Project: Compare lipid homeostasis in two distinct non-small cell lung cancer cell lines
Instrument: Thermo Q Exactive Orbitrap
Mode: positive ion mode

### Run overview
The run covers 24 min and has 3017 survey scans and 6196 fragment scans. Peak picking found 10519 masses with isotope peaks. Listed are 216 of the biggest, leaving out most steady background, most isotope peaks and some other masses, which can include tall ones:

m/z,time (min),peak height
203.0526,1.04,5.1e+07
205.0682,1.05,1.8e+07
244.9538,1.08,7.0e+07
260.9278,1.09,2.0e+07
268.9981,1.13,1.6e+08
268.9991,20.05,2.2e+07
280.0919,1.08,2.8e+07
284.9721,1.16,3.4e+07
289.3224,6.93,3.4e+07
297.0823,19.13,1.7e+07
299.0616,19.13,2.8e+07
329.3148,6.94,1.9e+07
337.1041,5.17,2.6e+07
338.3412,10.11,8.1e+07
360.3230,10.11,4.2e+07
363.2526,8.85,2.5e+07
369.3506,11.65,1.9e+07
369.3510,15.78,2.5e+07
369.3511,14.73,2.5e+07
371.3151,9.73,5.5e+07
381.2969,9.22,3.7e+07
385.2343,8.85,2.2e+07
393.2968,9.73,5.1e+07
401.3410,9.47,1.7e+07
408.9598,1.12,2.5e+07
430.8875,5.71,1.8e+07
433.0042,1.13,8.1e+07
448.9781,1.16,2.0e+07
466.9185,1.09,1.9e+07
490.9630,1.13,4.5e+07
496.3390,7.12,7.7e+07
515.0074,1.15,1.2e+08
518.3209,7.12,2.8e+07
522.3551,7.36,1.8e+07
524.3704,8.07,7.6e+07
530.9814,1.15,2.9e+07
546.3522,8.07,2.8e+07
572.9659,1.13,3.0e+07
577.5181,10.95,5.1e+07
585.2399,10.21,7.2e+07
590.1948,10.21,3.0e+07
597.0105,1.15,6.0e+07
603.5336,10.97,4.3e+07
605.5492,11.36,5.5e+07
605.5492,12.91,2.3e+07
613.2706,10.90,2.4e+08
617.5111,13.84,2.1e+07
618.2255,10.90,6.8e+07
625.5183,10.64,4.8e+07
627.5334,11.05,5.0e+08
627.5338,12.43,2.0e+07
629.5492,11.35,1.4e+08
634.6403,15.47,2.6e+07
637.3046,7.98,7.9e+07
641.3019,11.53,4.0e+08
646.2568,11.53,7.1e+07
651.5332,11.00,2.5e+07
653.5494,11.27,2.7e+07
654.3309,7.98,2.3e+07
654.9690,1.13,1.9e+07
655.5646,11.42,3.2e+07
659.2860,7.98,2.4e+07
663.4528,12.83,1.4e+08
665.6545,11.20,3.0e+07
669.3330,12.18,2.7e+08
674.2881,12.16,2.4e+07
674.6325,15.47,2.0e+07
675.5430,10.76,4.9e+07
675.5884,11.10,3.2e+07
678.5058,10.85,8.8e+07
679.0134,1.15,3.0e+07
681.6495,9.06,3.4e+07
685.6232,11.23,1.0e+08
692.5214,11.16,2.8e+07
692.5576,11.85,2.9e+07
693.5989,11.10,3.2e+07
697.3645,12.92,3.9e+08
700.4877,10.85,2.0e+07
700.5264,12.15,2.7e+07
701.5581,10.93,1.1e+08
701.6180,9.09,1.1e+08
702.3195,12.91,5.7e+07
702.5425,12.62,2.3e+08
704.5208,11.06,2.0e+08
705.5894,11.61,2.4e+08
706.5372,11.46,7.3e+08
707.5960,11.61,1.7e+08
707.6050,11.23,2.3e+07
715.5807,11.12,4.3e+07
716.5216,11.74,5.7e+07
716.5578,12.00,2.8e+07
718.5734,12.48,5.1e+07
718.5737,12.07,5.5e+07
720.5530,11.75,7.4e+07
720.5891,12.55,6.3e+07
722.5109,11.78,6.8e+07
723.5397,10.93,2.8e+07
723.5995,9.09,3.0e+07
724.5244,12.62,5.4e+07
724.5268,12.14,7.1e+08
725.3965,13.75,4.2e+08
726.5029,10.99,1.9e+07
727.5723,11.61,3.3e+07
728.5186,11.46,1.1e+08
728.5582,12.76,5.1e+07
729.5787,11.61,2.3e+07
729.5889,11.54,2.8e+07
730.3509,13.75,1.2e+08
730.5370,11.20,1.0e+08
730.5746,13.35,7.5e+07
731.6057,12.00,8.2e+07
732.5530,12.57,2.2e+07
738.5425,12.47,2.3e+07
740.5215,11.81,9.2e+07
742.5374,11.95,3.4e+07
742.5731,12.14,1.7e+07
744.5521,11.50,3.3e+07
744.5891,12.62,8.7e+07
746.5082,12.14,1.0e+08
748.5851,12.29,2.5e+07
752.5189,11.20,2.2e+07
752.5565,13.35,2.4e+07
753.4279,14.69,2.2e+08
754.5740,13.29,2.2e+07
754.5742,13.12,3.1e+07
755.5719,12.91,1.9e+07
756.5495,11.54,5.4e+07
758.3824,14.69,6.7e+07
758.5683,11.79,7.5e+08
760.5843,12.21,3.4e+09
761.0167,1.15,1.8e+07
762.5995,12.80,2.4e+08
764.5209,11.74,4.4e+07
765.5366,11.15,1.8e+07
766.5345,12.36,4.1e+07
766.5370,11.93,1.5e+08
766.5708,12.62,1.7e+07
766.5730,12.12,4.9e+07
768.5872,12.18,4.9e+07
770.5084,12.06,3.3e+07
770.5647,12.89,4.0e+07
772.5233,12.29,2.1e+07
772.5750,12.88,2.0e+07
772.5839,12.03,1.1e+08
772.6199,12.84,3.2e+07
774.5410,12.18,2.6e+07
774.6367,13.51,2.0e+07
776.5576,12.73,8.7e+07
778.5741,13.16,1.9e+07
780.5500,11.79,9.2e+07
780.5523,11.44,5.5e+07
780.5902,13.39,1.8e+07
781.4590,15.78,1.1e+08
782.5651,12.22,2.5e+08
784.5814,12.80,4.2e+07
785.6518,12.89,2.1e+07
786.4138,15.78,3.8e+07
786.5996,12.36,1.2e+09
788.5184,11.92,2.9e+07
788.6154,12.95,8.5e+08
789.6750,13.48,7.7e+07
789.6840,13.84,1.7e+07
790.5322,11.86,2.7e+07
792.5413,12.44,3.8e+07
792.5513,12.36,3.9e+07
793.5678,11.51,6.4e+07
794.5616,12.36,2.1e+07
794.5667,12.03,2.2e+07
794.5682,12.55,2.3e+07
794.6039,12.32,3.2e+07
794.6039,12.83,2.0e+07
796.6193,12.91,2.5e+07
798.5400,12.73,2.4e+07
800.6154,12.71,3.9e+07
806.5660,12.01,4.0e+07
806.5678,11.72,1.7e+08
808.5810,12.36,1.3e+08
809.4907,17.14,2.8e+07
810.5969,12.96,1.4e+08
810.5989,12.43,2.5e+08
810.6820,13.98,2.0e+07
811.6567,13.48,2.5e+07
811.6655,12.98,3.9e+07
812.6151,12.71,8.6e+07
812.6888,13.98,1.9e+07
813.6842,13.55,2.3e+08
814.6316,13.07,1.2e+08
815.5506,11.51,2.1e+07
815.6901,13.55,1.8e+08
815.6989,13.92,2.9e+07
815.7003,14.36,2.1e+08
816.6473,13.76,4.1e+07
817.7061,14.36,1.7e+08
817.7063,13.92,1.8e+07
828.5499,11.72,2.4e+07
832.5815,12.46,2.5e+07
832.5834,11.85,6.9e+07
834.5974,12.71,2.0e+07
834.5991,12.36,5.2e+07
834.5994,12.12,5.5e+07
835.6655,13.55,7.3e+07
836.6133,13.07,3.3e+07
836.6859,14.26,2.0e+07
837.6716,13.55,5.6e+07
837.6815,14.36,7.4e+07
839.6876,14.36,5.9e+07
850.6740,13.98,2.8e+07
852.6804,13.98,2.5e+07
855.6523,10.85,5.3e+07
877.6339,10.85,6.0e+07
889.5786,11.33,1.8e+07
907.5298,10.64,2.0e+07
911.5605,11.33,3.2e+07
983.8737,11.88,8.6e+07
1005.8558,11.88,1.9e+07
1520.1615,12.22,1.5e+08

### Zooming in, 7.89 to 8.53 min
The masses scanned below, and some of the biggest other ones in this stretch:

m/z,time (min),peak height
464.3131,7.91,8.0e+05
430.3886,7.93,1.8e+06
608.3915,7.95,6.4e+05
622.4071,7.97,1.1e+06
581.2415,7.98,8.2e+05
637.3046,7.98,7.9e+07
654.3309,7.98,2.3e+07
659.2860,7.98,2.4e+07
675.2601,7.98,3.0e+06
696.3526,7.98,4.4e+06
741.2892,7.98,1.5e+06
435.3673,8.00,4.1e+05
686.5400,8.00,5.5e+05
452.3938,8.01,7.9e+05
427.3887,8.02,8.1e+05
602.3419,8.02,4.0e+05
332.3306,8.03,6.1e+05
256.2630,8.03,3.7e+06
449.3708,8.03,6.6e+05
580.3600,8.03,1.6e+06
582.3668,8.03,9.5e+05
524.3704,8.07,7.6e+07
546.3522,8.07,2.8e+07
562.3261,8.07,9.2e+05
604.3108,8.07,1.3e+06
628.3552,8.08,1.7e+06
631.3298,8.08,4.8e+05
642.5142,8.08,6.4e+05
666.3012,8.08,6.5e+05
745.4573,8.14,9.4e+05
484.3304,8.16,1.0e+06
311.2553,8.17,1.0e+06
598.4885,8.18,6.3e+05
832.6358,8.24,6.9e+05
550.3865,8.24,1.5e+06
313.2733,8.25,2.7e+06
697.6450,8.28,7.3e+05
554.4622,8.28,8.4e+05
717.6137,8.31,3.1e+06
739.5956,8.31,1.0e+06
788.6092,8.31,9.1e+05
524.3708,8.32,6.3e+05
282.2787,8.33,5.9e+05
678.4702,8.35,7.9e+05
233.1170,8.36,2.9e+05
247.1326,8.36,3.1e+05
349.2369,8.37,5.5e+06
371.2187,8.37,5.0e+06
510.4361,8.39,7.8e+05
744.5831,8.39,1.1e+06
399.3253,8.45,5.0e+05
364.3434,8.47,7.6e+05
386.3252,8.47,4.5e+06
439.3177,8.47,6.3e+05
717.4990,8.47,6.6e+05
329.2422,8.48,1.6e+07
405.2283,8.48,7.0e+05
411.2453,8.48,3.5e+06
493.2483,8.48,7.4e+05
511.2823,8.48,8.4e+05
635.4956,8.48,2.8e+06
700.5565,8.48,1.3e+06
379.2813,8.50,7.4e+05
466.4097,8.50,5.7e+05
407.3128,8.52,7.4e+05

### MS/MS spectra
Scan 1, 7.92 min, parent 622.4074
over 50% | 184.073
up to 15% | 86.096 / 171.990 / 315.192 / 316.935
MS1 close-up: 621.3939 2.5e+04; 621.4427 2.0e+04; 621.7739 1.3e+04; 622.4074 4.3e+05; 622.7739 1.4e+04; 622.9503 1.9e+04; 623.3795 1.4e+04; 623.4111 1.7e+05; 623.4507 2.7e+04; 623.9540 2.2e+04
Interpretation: Probably PC 23:1;O, C31H60NO9P, as [M+H]+. Estimated probability 0.81.
Annotated peaks:
m/z 184.073 C5H15NO4P+
m/z 86.096 C5H12N+

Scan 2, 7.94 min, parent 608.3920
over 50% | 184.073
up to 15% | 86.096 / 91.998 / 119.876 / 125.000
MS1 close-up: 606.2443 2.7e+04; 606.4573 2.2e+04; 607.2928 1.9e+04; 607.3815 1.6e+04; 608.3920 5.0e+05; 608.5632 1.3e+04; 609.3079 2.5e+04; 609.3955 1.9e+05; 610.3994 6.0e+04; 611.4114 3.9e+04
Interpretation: Ion formula C30H59NO9P+; adduct and structure open. Estimated probability 0.97. Likely class: Glycerophospholipids.
Annotated peaks:
m/z 184.073 C5H15NO4P+
m/z 91.998 CH2NO4+
m/z 86.096 C5H12N+

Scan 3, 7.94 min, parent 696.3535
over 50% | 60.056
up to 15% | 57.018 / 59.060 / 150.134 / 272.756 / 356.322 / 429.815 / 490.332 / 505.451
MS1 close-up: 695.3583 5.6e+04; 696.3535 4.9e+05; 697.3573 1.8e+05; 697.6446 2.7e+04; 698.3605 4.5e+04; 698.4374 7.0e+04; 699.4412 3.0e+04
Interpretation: By mass alone: 59.060 C2H7N2+. Ranked ion formulas (unconfirmed): C41H48F2N5OS+, score 0.14.

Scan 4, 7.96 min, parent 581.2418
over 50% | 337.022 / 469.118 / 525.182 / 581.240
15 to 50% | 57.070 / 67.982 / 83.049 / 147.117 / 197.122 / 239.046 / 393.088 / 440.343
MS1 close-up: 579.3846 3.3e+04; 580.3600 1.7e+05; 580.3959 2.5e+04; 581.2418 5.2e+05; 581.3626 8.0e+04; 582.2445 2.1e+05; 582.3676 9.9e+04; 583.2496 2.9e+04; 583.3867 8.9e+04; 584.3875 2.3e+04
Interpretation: By mass alone: 147.117 C11H15+, 83.049 C5H7O+, 57.070 C4H9+. Ranked ion formulas (unconfirmed): C33H36F3N2O2S+, score 0.37.

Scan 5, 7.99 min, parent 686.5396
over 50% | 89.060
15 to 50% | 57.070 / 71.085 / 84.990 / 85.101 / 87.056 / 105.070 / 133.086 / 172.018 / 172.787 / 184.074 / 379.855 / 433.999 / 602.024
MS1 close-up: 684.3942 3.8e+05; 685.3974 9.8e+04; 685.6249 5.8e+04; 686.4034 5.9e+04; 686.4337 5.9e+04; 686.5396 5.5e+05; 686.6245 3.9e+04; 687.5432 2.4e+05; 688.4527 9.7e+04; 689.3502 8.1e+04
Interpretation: Best ion formula, uncertain: C35H76NO11+. This spectrum alone may not be enough to confirm it. Estimated probability 0.81.
Annotated peaks:
m/z 133.086 C6H13O3+
m/z 105.070 C8H9+
m/z 89.060 C4H9O2+
m/z 85.101 C6H13+
m/z 71.085 C5H11+
m/z 57.070 C4H9+

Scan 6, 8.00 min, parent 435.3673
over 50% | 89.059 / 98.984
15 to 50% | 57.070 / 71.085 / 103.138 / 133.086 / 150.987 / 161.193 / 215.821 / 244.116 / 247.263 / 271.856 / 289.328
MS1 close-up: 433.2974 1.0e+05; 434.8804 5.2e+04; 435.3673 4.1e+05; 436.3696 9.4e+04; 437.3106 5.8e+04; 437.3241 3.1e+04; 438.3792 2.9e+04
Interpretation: C24H51O6+; most likely C24H50O6 as [M+H]+. No structure assigned.

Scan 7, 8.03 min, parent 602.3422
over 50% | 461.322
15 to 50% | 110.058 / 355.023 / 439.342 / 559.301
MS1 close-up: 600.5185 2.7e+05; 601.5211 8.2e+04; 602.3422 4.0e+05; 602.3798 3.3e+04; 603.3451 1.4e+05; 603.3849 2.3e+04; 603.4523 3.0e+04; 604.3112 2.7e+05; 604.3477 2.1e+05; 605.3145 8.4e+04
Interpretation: Tentatively the lipid PE 23:1;O (C28H54NO9P, [M+Na]+). Another ion of the same compound would help confirm this. Estimated probability 0.77.
Annotated peaks:
m/z 559.301 C26H49NaO9P+
m/z 461.322 C26H46NaO5+
m/z 439.342 C26H47O5+
m/z 110.058 C4H9NNaO+

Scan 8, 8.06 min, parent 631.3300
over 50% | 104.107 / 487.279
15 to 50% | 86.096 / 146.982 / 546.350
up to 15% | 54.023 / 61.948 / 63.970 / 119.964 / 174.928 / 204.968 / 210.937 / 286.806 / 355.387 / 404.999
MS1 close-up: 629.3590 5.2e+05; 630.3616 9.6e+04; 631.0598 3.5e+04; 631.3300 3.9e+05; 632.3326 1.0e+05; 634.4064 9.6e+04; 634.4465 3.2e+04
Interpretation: By mass alone: 104.107 C5H14NO+, 86.096 C5H12N+.

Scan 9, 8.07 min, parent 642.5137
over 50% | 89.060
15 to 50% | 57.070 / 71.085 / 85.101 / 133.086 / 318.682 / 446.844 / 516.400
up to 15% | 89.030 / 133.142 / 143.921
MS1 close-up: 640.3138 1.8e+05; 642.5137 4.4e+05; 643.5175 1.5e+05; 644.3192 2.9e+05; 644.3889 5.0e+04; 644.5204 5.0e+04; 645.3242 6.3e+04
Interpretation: Tentatively CCCCCCCCCCCCCCCOCCOCCOCCOCCOCCOCCOCCOCCOCCO or a related isomer (C33H68O10, [M+NH4]+). Estimated probability 0.55.
Annotated peaks:
m/z 133.086 C6H13O3+
m/z 89.060 C4H9O2+
m/z 85.101 C6H13+
m/z 71.085 C5H11+
m/z 57.070 C4H9+

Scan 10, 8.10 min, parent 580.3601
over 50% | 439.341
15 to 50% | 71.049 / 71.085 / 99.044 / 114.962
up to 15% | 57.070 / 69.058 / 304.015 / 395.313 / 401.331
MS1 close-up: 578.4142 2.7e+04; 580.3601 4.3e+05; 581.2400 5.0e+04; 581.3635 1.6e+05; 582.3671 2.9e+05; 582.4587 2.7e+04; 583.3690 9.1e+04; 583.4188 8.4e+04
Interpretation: Elutes with scan 7, and the two masses fit one molecule, C28H54NO9P, as [M+Na]+ there and [M+H]+ here. That would make the ion C28H55NO9P+.
Annotated peaks:
m/z 439.341 C26H47O5+
m/z 395.313 C24H43O4+
m/z 99.044 C5H7O2+
m/z 71.085 C5H11+
m/z 71.049 C4H7O+
m/z 57.070 C4H9+

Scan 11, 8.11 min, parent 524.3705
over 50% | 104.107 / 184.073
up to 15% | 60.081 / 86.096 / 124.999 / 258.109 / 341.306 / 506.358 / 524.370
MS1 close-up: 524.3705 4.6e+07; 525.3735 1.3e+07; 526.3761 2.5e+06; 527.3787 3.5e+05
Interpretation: LPC 18:0, C26H54NO7P, [M+H]+; lysophosphatidylcholine by its class-specific fragments. Branching and the place of the chain on the backbone are not determined.
Annotated peaks:
m/z 524.370 C26H55NO7P+ precursor
m/z 506.358 C26H53NO6P+
m/z 184.073 C5H15NO4P+
m/z 124.999 C2H6O4P+
m/z 104.107 C5H14NO+
m/z 86.096 C5H12N+

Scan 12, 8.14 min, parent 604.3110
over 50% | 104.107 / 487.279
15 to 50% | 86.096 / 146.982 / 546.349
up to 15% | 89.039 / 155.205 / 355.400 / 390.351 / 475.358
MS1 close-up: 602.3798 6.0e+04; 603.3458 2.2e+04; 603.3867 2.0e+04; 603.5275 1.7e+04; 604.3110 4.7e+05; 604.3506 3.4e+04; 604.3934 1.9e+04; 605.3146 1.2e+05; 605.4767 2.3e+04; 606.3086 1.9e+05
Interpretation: By mass alone: 104.107 C5H14NO+, 89.039 C7H5+, 86.096 C5H12N+.

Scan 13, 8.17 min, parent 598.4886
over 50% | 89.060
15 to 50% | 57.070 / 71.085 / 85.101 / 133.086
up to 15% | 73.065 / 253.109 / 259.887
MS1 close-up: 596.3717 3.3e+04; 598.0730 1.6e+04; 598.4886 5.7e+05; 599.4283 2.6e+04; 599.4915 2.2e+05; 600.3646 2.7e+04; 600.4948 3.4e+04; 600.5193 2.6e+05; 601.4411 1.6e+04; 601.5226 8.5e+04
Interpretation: Tentatively CCCCCCCCCCCCCCCOCCOCCOCCOCCOCCOCCOCCOCCO or a related isomer (C31H64O9, [M+NH4]+). Estimated probability 0.62. Likely class: Organooxygen compounds.
Annotated peaks:
m/z 85.101 C6H13+
m/z 73.065 C4H9O+
m/z 71.085 C5H11+
m/z 57.070 C4H9+

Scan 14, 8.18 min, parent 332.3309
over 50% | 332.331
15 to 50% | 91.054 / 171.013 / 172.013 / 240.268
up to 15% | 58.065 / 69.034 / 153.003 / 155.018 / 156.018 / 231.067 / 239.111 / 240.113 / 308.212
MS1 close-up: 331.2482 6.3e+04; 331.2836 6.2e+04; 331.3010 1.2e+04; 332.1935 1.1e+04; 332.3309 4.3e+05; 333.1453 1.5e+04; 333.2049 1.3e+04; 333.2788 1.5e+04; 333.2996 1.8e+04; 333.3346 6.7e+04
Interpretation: Tentatively Benzyl-dimethyl-tetradecylammonium, CCCCCCCCCCCCCC[N+](C)(C)Cc1ccccc1 or a related isomer (C23H42N, [M]+). Estimated probability 0.62.
Annotated peaks:
m/z 332.331 C23H42N+ precursor
m/z 240.268 C16H34N+
m/z 91.054 C7H7+
m/z 58.065 C3H8N+

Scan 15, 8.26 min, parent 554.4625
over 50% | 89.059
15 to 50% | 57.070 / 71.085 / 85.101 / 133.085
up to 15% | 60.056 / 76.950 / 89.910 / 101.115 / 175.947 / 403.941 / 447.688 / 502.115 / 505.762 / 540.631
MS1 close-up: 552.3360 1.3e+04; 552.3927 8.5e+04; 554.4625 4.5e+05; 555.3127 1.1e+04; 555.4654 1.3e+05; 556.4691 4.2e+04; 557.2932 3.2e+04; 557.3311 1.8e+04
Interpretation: Best ion formula, uncertain: C29H64NO8+. This spectrum alone may not be enough to confirm it. Estimated probability 0.73.
Annotated peaks:
m/z 85.101 C6H13+
m/z 71.085 C5H11+
m/z 57.070 C4H9+
Ranked candidates for C29H60O8 [M+NH4]+:
CCCCCCCCCCOCC(C)OCC(C)OCC(C)OCC(C)OCC(C)OCCOCCO (in silico): 0.14
none of these: 0.86

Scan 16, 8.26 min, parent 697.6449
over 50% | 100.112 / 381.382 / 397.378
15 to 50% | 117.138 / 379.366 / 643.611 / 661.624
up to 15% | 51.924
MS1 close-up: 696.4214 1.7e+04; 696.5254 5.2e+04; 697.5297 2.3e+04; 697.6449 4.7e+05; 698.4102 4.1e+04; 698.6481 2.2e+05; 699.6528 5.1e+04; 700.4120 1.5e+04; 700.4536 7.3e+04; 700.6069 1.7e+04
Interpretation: C42H85N2O5+; most likely C42H84N2O5 as [M+H]+. No structure assigned. Estimated probability 0.81. Likely class: Fatty Acyls.
Annotated peaks:
m/z 661.624 C42H81N2O3+
m/z 643.611 C42H79N2O2+
m/z 397.378 C24H49N2O2+
m/z 381.382 C24H49N2O+
m/z 117.138 C6H17N2+
m/z 100.112 C6H14N+
Ranked candidates for C42H84N2O5 [M+H]+:
CCCCCCC(O)CCCCCCCCCCC(=O)NCCCCCCNC(=O)CCCCCCCCCCC(O)CCCCCCO (in silico): 0.16
none of these: 0.84

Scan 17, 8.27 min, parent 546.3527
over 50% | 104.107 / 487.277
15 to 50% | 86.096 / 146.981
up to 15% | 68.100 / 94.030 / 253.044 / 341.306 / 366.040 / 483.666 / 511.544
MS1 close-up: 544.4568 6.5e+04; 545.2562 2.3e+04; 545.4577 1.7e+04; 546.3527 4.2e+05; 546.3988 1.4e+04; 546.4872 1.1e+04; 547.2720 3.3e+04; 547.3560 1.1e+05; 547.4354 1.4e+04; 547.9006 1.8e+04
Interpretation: Comes out with scan 11, and together they fit one molecule, C26H54NO7P, as [M+H]+ there and [M+Na]+ here. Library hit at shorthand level: LPC 18:0 | C26H54NO7P | [M+Na]+. The spectrum gives chain length, not branching or attachment site.
Annotated peaks:
m/z 487.277 C23H45NaO7P+
m/z 146.981 C2H5NaO4P+
m/z 104.107 C5H14NO+
m/z 86.096 C5H12N+

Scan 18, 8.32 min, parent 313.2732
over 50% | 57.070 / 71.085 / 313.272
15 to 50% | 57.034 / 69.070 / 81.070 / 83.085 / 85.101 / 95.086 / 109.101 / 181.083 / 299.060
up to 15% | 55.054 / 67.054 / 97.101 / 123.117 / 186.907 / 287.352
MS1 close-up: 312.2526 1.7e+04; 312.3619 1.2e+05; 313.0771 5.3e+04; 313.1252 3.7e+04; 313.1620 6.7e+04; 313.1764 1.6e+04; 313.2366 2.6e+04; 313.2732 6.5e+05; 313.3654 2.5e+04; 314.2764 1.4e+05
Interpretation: Lipid MG 16:0 (C19H38O4, [M+H-H2O]+); chains and positions are not fixed. Estimated probability 0.90.
Annotated peaks:
m/z 313.272 C19H37O3+ precursor
m/z 123.117 C9H15+
m/z 109.101 C8H13+
m/z 97.101 C7H13+
m/z 95.086 C7H11+
m/z 85.101 C6H13+
m/z 83.085 C6H11+
m/z 81.070 C6H9+
m/z 71.085 C5H11+
m/z 69.070 C5H9+
m/z 67.054 C5H7+
m/z 57.070 C4H9+
m/z 57.034 C3H5O+
m/z 55.054 C4H7+

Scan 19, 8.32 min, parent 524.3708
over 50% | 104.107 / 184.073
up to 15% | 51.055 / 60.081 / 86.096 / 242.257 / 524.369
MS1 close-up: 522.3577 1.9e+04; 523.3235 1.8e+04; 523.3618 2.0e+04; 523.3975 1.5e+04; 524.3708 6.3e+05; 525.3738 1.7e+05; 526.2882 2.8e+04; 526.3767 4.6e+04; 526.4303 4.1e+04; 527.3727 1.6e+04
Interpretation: Level 3: LPC 18:0 | C26H54NO7P | [M+H]+. The spectrum gives chain length, not branching or attachment site.
Annotated peaks:
m/z 524.369 C26H55NO7P+ precursor
m/z 184.073 C5H15NO4P+
m/z 104.107 C5H14NO+
m/z 86.096 C5H12N+
m/z 60.081 C3H10N+

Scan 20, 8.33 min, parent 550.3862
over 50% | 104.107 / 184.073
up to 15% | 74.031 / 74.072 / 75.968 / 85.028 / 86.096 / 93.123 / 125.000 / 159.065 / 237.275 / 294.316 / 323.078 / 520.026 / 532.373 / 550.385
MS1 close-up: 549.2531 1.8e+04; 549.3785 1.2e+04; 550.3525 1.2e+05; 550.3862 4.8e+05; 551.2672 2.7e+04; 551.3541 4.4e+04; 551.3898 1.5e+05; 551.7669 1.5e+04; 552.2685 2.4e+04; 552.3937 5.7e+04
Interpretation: [M+H]+ of LPC 20:1, C28H56NO7P (rule-based lipid annotation). Double-bond position and branching are not determined.
Annotated peaks:
m/z 550.385 C28H57NO7P+ precursor
m/z 532.373 C28H55NO6P+
m/z 294.316 C20H40N+
m/z 184.073 C5H15NO4P+
m/z 159.065 C7H11O4+
m/z 125.000 C2H6O4P+
m/z 104.107 C5H14NO+
m/z 86.096 C5H12N+
m/z 85.028 C4H5O2+

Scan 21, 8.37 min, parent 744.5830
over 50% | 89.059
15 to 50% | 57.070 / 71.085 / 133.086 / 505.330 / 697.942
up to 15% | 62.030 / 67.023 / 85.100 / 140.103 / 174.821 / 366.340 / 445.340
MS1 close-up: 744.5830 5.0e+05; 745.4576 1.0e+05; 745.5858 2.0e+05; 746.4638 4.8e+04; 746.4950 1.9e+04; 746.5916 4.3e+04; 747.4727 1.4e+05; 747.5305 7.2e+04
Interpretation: Tentatively CCCCCCCCCCCCCCCCOCCOCCOCCOCCOCCOCCOCCOCCOCCOCCOCCO or a related isomer (C38H78O12, [M+NH4]+). Estimated probability 0.60. Likely class: Organooxygen compounds.
Annotated peaks:
m/z 133.086 C6H13O3+
m/z 89.059 C4H9O2+
m/z 85.100 C6H13+
m/z 71.085 C5H11+
m/z 57.070 C4H9+

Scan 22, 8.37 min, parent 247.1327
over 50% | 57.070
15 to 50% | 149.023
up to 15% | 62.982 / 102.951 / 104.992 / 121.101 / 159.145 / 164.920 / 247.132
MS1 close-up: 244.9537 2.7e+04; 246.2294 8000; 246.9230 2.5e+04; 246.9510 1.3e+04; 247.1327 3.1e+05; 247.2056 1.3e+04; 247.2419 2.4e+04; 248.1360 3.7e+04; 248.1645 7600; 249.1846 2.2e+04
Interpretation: Ion formula C15H19O3+; adduct and structure open. Estimated probability 1.00. Likely class: Benzene and substituted derivatives.
Annotated peaks:
m/z 247.132 C15H19O3+ precursor
m/z 149.023 C8H5O3+
m/z 57.070 C4H9+

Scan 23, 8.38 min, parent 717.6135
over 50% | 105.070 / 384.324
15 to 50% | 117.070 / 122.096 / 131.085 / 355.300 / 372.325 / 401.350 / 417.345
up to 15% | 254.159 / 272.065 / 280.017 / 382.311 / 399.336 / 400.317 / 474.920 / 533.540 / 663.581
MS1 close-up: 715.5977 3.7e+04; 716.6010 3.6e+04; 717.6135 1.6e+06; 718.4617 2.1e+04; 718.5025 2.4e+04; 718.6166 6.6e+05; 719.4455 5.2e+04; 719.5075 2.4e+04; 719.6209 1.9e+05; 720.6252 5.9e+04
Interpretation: Neutral losses: 3 H2O to 663.581. Ranked ion formulas (unconfirmed): C44H81N2O5+, score 0.76. If C44H81N2O5+: fragment formulas: 663.581 C44H75N2O2+, 533.540 C35H69N2O+, 417.345 C26H45N2O2+, 401.350 C26H45N2O+, 399.336 C26H43N2O+, 384.324 C26H42NO+, 382.311 C26H40NO+, 372.325 C25H42NO+, 131.085 C10H11+, 122.096 C8H12N+, 117.070 C9H9+, 105.070 C8H9+.

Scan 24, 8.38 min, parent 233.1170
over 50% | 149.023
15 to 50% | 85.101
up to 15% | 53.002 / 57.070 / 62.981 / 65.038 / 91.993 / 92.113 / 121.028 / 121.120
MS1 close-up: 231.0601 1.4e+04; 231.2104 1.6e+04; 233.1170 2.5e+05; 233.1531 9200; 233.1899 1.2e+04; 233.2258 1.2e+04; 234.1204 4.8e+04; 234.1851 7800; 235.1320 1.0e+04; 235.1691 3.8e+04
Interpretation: Ion formula C14H17O3+; adduct and structure open. Estimated probability 0.99. Likely class: Benzene and substituted derivatives.
Annotated peaks:
m/z 149.023 C8H5O3+
m/z 85.101 C6H13+
m/z 57.070 C4H9+

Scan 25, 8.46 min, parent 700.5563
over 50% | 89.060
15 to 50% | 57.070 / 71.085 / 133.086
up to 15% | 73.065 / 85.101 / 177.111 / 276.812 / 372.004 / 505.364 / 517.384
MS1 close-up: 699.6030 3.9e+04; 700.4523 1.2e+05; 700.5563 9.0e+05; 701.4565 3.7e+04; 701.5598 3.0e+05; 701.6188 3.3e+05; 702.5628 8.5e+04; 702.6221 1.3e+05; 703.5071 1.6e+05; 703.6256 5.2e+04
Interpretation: Tentatively CCCCCCCCCCCCCCCCOCCOCCOCCOCCOCCOCCOCCOCCOCCOCCO or a related isomer (C36H74O11, [M+NH4]+). Estimated probability 0.57. Likely class: Organooxygen compounds.
Annotated peaks:
m/z 177.111 C8H17O4+
m/z 133.086 C6H13O3+
m/z 89.060 C4H9O2+
m/z 85.101 C6H13+
m/z 73.065 C4H9O+
m/z 71.085 C5H11+
m/z 57.070 C4H9+

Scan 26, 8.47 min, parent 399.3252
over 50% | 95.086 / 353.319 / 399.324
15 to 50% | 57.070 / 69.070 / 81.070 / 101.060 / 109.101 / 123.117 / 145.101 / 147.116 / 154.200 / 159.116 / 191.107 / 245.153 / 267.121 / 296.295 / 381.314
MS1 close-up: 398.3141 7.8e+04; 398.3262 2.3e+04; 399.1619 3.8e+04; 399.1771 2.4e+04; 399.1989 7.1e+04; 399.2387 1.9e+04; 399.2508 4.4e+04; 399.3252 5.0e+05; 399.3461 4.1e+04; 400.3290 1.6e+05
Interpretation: Best ion formula, uncertain: C27H43O2+. Estimated probability 0.88. Likely class: Steroids and steroid derivatives.
Annotated peaks:
m/z 399.324 C27H43O2+ precursor
m/z 381.314 C27H41O+
m/z 353.319 C26H41+
m/z 245.153 C16H21O2+
m/z 159.116 C12H15+
m/z 147.116 C11H15+
m/z 145.101 C11H13+
m/z 123.117 C9H15+
m/z 109.101 C8H13+
m/z 101.060 C5H9O2+
m/z 95.086 C7H11+
m/z 81.070 C6H9+
m/z 69.070 C5H9+
m/z 57.070 C4H9+

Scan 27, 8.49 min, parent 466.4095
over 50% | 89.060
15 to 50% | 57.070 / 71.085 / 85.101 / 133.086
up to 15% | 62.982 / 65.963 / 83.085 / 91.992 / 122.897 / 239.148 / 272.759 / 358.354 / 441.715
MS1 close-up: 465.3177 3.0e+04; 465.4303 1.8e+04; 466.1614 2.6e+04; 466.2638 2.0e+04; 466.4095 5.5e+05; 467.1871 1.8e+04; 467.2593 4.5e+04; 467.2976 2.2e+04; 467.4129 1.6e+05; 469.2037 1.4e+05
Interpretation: C25H56NO6+; most likely C25H52O6 as [M+NH4]+. No structure assigned. Estimated probability 0.94. Likely class: Organooxygen compounds.
Annotated peaks:
m/z 239.148 C10H23O6+
m/z 85.101 C6H13+
m/z 83.085 C6H11+
m/z 71.085 C5H11+
m/z 57.070 C4H9+

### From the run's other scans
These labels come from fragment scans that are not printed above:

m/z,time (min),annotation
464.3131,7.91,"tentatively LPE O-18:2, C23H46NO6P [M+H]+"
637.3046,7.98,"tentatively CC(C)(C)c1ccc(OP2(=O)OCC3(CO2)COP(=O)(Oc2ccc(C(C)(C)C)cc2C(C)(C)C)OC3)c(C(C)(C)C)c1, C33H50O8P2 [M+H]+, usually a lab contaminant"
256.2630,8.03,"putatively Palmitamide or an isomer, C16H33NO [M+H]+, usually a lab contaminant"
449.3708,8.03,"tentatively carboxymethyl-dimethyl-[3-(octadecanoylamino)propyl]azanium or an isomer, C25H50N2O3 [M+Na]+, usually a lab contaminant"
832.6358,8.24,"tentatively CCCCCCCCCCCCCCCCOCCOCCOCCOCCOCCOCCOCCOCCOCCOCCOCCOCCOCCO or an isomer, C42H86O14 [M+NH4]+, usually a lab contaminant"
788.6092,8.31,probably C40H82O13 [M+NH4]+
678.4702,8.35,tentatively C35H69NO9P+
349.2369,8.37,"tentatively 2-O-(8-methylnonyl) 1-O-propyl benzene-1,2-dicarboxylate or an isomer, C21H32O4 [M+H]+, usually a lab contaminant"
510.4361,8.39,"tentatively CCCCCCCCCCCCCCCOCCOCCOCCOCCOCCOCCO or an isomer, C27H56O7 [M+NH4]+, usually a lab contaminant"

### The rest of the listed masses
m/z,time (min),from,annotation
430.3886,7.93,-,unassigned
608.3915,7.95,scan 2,C30H59NO9P+
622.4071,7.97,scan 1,"likely PC 23:1;O, C31H60NO9P [M+H]+"
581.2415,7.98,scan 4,unassigned
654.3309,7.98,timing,"probably [M+NH4]+ of the molecule that gives 637.3046 (C33H50O8P2), usually a lab contaminant"
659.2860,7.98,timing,"probably [M+Na]+ of the molecule that gives 637.3046 (C33H50O8P2), usually a lab contaminant"
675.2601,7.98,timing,"probably [M+K]+ of the molecule that gives 637.3046 (C33H50O8P2), usually a lab contaminant"
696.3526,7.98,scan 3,unassigned
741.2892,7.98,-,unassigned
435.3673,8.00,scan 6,probably C24H50O6 [M+H]+
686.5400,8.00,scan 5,tentatively C35H76NO11+
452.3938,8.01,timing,probably [M+NH4]+ of the molecule that gives 435.3673 (C24H50O6)
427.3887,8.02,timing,"probably [M+H]+ of the molecule that gives 449.3708 (C25H50N2O3), usually a lab contaminant"
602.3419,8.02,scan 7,"tentatively PE 23:1;O, C28H54NO9P [M+Na]+"
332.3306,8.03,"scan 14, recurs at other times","tentatively Benzyl-dimethyl-tetradecylammonium or an isomer, C23H42N [M]+, usually a lab contaminant (perhaps background, or a peak's tail)"
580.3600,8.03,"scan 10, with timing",probably [M+H]+ of the molecule that gives 602.3419 (tentatively PE 23:1;O)
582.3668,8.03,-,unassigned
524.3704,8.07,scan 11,"LPC 18:0, C26H54NO7P [M+H]+"
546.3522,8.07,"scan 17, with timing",probably [M+Na]+ of the molecule that gives 524.3704 (LPC 18:0)
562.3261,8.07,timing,probably [M+K]+ of the molecule that gives 524.3704 (LPC 18:0)
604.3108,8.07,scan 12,unassigned
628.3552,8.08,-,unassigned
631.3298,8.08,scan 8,unassigned
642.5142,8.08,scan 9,"tentatively CCCCCCCCCCCCCCCOCCOCCOCCOCCOCCOCCOCCOCCOCCO or an isomer, C33H68O10 [M+NH4]+, usually a lab contaminant"
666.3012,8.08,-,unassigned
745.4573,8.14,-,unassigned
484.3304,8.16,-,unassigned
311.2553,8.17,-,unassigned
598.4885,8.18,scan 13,"tentatively CCCCCCCCCCCCCCCOCCOCCOCCOCCOCCOCCOCCOCCO or an isomer, C31H64O9 [M+NH4]+, usually a lab contaminant"
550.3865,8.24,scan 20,"LPC 20:1, C28H56NO7P [M+H]+"
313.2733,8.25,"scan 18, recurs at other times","MG 16:0, C19H38O4 [M+H-H2O]+ (perhaps background, or a peak's tail)"
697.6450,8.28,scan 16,probably C42H84N2O5 [M+H]+
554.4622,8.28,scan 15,tentatively C29H64NO8+
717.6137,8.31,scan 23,unassigned
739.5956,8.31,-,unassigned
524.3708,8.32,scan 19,"LPC 18:0, C26H54NO7P [M+H]+"
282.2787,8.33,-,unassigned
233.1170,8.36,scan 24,C14H17O3+
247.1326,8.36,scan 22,C15H19O3+
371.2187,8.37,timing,"probably [M+Na]+ of the molecule that gives 349.2369 (C21H32O4), usually a lab contaminant"
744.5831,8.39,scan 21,"tentatively CCCCCCCCCCCCCCCCOCCOCCOCCOCCOCCOCCOCCOCCOCCOCCOCCO or an isomer, C38H78O12 [M+NH4]+, usually a lab contaminant"
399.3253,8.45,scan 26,tentatively C27H43O2+
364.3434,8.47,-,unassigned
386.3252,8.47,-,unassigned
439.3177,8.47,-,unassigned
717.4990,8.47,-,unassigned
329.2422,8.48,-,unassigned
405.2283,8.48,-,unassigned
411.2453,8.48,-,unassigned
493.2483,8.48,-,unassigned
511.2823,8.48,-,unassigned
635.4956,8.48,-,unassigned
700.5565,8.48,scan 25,"tentatively CCCCCCCCCCCCCCCCOCCOCCOCCOCCOCCOCCOCCOCCOCCOCCO or an isomer, C36H74O11 [M+NH4]+, usually a lab contaminant"
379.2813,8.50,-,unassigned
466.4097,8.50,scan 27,probably C25H52O6 [M+NH4]+
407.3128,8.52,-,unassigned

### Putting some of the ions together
- At 7.98 min, 4 masses probably come from one molecule, tentatively CC(C)(C)c1ccc(OP2(=O)OCC3(CO2)COP(=O)(Oc2ccc(C(C)(C)C)cc2C(C)(C)C)OC3)c(C(C)(C)C)c1 (C33H50O8P2), usually a lab contaminant: 637.3046 [M+H]+, 659.2860 [M+Na]+, 654.3309 [M+NH4]+ and 675.2601 [M+K]+.
- At 8.00 min, 2 masses probably come from one molecule, C24H50O6: 435.3673 [M+H]+ and 452.3938 [M+NH4]+.
- At 8.02 min, 2 masses probably come from one molecule, tentatively PE 23:1;O (C28H54NO9P): 602.3419 [M+Na]+ and 580.3600 [M+H]+.
- At 8.03 min, 2 masses probably come from one molecule, tentatively carboxymethyl-dimethyl-[3-(octadecanoylamino)propyl]azanium or an isomer (C25H50N2O3), usually a lab contaminant: 449.3708 [M+Na]+ and 427.3887 [M+H]+.
- At 8.07 min, 3 masses probably come from one molecule, LPC 18:0 (C26H54NO7P): 524.3704 [M+H]+, 546.3522 [M+Na]+ and 562.3261 [M+K]+.
- At 8.37 min, 2 masses probably come from one molecule, tentatively 2-O-(8-methylnonyl) 1-O-propyl benzene-1,2-dicarboxylate or an isomer (C21H32O4), usually a lab contaminant: 349.2369 [M+H]+ and 371.2187 [M+Na]+.